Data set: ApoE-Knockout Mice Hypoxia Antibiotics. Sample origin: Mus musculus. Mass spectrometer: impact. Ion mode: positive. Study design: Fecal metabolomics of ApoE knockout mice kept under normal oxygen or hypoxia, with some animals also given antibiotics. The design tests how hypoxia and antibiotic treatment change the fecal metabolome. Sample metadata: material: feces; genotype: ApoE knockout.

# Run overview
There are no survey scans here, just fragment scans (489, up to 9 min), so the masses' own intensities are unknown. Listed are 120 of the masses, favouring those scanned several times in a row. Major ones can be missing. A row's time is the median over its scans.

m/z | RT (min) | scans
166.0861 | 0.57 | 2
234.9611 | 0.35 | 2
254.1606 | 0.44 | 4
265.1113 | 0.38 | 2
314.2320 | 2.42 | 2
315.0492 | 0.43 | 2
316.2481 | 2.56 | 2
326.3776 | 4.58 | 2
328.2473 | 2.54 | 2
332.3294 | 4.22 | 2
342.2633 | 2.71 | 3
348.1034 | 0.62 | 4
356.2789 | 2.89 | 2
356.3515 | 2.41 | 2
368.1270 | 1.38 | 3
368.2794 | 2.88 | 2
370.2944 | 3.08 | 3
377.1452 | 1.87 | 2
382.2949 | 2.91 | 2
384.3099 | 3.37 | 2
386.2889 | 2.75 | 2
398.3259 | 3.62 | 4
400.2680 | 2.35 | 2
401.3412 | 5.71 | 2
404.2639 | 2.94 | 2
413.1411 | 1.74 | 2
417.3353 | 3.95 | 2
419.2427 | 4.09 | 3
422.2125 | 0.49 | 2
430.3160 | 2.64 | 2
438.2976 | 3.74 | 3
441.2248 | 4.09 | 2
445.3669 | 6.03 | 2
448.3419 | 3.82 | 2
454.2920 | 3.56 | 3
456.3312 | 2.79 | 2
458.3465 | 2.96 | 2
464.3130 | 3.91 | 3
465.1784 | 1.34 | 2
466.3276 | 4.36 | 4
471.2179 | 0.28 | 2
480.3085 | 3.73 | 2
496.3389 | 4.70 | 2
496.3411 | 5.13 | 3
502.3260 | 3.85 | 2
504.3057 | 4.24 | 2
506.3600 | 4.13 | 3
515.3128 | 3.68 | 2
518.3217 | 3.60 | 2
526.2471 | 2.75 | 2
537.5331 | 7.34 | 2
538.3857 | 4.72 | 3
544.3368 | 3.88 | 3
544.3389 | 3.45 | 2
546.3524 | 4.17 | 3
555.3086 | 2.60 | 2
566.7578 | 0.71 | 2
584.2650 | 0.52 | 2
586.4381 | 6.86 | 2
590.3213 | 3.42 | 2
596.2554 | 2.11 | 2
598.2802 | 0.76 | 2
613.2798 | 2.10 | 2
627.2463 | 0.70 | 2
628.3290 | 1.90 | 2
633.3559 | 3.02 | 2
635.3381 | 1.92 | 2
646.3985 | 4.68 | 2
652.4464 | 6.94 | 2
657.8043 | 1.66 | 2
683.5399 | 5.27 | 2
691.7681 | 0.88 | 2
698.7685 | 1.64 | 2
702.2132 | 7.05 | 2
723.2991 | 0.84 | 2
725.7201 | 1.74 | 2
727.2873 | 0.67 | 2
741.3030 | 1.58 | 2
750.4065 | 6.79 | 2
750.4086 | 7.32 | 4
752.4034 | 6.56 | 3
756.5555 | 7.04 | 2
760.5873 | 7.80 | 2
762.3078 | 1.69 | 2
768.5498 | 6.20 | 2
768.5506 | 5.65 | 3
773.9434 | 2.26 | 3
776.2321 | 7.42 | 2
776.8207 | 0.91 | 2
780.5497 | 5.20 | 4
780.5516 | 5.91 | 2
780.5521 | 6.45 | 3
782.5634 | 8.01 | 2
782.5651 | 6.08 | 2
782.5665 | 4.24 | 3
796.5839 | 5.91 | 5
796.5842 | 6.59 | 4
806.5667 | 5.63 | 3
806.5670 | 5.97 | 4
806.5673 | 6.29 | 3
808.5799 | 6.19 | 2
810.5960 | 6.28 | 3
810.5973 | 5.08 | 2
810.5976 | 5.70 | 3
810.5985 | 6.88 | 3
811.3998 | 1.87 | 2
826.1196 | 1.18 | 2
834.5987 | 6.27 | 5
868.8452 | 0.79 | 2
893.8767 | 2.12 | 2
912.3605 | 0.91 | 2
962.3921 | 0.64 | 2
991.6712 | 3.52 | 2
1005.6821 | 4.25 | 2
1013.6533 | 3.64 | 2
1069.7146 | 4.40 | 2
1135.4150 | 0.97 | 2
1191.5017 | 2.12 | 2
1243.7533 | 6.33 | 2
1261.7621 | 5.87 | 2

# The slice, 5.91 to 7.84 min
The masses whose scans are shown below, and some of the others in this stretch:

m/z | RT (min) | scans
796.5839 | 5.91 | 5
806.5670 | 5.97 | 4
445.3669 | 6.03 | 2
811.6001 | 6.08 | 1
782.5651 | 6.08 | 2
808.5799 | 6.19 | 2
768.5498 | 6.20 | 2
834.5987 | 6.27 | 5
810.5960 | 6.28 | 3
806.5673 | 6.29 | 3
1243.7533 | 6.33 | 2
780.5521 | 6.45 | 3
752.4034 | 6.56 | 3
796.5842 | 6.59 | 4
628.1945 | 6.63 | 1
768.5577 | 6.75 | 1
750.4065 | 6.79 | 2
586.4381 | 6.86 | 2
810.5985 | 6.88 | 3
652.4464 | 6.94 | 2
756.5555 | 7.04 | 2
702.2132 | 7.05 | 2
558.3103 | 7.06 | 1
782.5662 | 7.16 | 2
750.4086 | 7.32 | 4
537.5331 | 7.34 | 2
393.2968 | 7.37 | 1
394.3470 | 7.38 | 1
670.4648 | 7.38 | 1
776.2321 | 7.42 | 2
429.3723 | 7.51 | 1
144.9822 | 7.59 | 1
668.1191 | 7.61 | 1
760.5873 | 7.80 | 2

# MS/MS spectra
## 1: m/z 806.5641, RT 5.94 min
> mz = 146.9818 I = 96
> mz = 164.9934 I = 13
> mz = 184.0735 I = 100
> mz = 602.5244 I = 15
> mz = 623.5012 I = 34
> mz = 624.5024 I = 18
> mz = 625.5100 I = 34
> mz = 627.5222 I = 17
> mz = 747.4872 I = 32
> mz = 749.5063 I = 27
Tentative composition C46H81NO8P+.

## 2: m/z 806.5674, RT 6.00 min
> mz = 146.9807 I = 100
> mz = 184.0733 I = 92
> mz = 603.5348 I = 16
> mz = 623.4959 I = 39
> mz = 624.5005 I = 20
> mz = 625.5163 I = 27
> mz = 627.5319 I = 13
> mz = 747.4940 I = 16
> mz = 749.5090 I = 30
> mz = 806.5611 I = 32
Ion formula C46H81NO8P+; adduct and structure open. Confidence 0.95. Likely class: Glycerophospholipids.
Fragment ions:
- m/z 806.5611 precursor
- m/z 749.5090 C43H74O8P+ (C3H7N lost)
- m/z 747.4940 C43H72O8P+ (C3H9N lost)
- m/z 627.5319 C41H71O4+
- m/z 625.5163 C41H69O4+
- m/z 623.4959 C34H72O7P+
- m/z 603.5348 C42H69NO+•
- m/z 184.0733 C5H15NO4P+

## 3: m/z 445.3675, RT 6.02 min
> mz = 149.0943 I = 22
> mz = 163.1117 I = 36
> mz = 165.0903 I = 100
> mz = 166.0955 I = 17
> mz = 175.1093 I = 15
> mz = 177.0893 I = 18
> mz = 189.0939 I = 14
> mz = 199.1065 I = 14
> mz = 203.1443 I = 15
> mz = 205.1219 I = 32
C29H49O3+; most likely C29H48O3 as [M+H]+. No structure assigned. Confidence 0.76. Likely class: Prenol lipids.
Fragment ions:
- m/z 205.1219 C13H17O2+
- m/z 177.0893 C11H13O2+
- m/z 165.0903 C10H13O2+
- m/z 163.1117 C11H15O+

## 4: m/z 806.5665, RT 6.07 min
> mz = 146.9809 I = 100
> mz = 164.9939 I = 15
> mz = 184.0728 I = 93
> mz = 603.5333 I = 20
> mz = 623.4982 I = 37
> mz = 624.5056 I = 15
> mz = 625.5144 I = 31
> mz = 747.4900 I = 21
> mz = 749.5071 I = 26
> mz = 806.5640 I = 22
Ion formula C46H81NO8P+; adduct and structure open. Confidence 0.95. Likely class: Glycerophospholipids.
Fragment ions:
- m/z 806.5640 precursor
- m/z 749.5071 C43H74O8P+ (C3H7N lost)
- m/z 747.4900 C43H72O8P+ (C3H9N lost)
- m/z 603.5333 C39H71O4+
- m/z 184.0728 C5H15NO4P+
- m/z 164.9939 C4H6O5P+

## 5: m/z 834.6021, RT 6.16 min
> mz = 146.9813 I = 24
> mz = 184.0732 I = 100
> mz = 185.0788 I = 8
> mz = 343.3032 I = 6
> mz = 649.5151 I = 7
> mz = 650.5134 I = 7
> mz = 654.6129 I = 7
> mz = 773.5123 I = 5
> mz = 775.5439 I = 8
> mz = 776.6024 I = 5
Tentative composition C48H85NO8P+. Confidence 0.66.
Fragment ions:
- m/z 650.5134 C42H68NO4+
- m/z 184.0732 C5H15NO4P+

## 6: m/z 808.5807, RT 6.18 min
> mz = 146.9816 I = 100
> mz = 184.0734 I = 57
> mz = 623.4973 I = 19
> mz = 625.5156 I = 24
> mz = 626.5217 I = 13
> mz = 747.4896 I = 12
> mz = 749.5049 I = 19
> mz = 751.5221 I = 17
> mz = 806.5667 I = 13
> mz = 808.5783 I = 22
A weak lead: PC 36:2, C44H84NO8P, [M+Na]+. This scan alone may not settle the call. Confidence 0.54.
Fragment ions:
- m/z 808.5783 precursor
- m/z 751.5221 C41H77NaO8P+ (C3H7N lost)
- m/z 749.5049 C41H75NaO8P+ (C3H9N lost)
- m/z 626.5217 C35H74NNaO4P+
- m/z 146.9816 C2H5NaO4P+

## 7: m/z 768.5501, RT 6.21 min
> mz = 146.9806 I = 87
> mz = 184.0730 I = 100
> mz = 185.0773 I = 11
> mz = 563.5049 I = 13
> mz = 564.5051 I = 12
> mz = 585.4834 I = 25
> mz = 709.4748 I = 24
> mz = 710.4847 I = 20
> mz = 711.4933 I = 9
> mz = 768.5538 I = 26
Tentative composition C43H79NO8P+. Confidence 0.52. Likely class: Glycerophospholipids.
Fragment ions:
- m/z 768.5538 precursor
- m/z 711.4933 C40H72O8P+ (C3H7N lost)
- m/z 710.4847 C40H71O8P+•
- m/z 709.4748 C40H70O8P+ (C3H9N lost)
- m/z 585.4834 C38H65O4+
- m/z 563.5049 C39H65NO+•
- m/z 184.0730 C5H15NO4P+

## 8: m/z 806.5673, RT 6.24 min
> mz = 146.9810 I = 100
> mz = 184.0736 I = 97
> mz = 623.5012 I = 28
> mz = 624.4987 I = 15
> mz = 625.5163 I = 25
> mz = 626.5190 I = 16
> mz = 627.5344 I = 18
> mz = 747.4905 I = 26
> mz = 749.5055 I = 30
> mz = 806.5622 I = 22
Ion formula C46H81NO8P+; adduct and structure open.

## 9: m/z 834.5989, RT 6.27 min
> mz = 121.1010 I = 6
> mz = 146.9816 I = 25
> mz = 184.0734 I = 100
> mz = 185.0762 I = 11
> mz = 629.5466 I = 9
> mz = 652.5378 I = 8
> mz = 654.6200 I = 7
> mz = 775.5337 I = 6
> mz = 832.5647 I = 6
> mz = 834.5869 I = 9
Likely the lipid PC 40:6 (C48H84NO8P, [M+H]+). Confidence 0.89.
Fragment ions:
- m/z 629.5466 C41H73O4+
- m/z 184.0734 C5H15NO4P+
- m/z 121.1010 C9H13+

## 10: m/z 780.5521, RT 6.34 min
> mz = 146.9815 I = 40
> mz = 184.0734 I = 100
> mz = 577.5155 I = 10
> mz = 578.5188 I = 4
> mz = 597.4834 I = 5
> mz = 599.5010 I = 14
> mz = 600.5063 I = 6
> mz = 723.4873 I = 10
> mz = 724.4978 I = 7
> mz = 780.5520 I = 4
Tentative composition C42H80NNaO8P+. Confidence 0.62. Likely class: Glycerophospholipids.
Fragment ions:
- m/z 780.5520 precursor
- m/z 599.5010 C39H67O4+
- m/z 146.9815 C2H5NaO4P+

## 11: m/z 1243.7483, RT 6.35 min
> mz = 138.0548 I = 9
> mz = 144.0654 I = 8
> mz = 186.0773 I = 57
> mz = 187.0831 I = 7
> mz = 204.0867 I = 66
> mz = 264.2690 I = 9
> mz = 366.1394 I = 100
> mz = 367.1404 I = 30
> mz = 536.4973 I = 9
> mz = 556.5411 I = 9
[M+H]+ of C60H110N2O24; a weak lead is iGb4Cer t18:0/16:1, CCCCCCC=CCCCCCCCC(=O)NC(COC1OC(CO)C(OC2OC(CO)C(O)C(OC3OC(CO)C(O)C(OC4OC(CO)C(O)C(O)C4NC(C)=O)C3O)C2O)C(O)C1O)C(O)C(O)CCCCCCCCCCCCCC or something close to it. Confidence 0.51. Likely class: Sphingolipids. This scan alone may not settle the call.
Fragment ions:
- m/z 186.0773 C11H10N2O+•
- m/z 144.0654 C6H10NO3+
- m/z 138.0548 C7H8NO2+

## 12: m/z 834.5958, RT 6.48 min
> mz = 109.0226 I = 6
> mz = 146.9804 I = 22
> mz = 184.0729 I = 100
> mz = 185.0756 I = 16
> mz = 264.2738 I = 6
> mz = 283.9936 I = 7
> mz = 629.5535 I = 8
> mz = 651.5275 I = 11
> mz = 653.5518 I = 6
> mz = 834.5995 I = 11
C48H85NO8P+; most likely C48H84NO8P as [M+H]+. No structure assigned. Confidence 0.88. Likely class: Glycerophospholipids. This scan alone may not settle the call.
Fragment ions:
- m/z 834.5995 precursor
- m/z 651.5275 C36H76O7P+
- m/z 283.9936 C10H7NO7P+
- m/z 184.0729 C5H15NO4P+

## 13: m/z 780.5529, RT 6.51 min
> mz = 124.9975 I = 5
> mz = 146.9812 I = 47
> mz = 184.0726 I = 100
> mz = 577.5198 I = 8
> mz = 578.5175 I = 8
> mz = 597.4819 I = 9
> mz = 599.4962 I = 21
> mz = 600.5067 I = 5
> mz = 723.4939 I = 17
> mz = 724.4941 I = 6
Tentative composition C42H80NNaO8P+. Confidence 0.62. Likely class: Glycerophospholipids.
Fragment ions:
- m/z 599.4962 C37H68NaO4+
- m/z 146.9812 C2H5NaO4P+

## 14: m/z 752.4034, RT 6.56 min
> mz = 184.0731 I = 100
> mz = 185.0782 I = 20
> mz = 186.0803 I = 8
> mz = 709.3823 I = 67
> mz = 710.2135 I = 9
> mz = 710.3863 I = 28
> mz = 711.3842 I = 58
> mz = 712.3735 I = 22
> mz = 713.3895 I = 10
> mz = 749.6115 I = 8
No confident formula. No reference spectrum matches.

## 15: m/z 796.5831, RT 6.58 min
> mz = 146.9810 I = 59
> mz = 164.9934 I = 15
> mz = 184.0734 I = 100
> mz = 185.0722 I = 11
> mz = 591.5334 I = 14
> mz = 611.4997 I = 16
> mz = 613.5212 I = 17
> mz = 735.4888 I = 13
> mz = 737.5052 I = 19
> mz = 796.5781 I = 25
Tentative composition C45H83NO8P+.
Fragment ions:
- m/z 796.5781 precursor
- m/z 613.5212 C43H67NO+•
- m/z 591.5334 C38H71O4+
- m/z 184.0734 C5H15NO4P+
- m/z 164.9934 C4H6O5P+

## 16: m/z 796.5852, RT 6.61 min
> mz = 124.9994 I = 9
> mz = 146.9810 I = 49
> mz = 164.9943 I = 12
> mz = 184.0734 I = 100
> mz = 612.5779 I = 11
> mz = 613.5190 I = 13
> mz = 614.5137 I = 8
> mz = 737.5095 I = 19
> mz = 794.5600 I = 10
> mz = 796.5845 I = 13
C45H83NO8P+; most likely C45H82NO8P as [M+H]+. No structure assigned. Confidence 0.83. Likely class: Glycerophospholipids. This scan alone may not settle the call.
Fragment ions:
- m/z 796.5845 precursor
- m/z 737.5095 C42H74O8P+ (C3H9N lost)
- m/z 614.5137 C39H68NO4+
- m/z 613.5190 C43H67NO+•
- m/z 184.0734 C5H15NO4P+
- m/z 164.9943 C4H6O5P+
- m/z 124.9994 C2H6O4P+

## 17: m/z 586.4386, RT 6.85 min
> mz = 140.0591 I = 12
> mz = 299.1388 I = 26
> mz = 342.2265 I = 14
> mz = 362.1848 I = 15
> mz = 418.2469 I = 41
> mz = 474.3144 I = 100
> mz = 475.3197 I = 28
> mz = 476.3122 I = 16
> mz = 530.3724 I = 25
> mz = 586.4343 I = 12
Tentative composition C36H61NO3P+. This scan alone may not settle the call.

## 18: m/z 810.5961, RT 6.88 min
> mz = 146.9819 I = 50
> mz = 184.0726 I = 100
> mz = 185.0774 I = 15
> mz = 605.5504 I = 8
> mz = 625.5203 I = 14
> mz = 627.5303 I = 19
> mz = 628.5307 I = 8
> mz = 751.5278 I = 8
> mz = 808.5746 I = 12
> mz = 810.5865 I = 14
Tentative composition C44H86NNaO8P+. Confidence 0.76. Likely class: Glycerophospholipids.
Fragment ions:
- m/z 810.5865 precursor
- m/z 146.9819 C2H5NaO4P+

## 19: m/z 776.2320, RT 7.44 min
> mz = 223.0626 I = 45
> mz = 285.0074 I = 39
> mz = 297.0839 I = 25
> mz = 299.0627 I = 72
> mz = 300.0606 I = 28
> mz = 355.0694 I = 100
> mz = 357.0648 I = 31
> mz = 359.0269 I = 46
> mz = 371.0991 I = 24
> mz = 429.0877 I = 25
Reads as siloxane background ion. Confidence 0.95.

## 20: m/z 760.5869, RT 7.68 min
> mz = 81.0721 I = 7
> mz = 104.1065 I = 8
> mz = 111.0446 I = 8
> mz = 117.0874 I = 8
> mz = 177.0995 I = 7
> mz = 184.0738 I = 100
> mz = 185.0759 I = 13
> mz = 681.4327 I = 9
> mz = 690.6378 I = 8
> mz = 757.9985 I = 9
PC 34:1, C42H82NO8P, [M+H]+; phosphatidylcholine by its class-specific fragments. Sum composition; the individual chains are not resolved.
Fragment ions:
- m/z 104.1065 C5H14NO+

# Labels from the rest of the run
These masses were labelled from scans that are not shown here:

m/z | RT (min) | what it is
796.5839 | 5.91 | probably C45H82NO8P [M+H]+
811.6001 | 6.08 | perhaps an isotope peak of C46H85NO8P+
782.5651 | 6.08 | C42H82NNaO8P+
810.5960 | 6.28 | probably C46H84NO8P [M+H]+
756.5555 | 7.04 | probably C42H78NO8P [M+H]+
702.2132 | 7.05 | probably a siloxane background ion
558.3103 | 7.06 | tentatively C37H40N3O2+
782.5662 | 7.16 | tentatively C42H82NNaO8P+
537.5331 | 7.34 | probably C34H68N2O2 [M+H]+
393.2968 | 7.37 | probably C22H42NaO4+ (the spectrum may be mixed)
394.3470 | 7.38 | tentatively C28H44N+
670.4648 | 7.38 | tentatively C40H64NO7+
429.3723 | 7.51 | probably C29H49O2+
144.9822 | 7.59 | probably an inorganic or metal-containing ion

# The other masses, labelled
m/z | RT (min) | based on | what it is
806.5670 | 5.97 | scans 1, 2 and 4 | tentatively C46H81NO8P+
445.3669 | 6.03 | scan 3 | probably C29H48O3 [M+H]+
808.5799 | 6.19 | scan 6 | tentatively PC 36:2, C44H84NO8P [M+Na]+
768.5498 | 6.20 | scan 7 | tentatively C43H79NO8P+
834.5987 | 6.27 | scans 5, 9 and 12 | likely PC 40:6, C48H84NO8P [M+H]+
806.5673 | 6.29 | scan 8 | probably C46H81NO8P+
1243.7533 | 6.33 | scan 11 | tentatively iGb4Cer t18:0/16:1 or an isomer, C60H110N2O24 [M+H]+
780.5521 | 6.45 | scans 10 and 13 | tentatively C42H80NNaO8P+
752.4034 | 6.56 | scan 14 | no label
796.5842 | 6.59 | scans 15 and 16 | probably C45H82NO8P [M+H]+
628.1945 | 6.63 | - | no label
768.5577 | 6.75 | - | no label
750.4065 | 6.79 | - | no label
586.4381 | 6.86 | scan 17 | tentatively C36H61NO3P+
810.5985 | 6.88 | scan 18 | tentatively C44H86NNaO8P+
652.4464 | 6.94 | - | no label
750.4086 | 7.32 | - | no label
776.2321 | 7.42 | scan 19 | probably a siloxane background ion
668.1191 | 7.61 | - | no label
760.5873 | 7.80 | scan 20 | PC 34:1, C42H82NO8P [M+H]+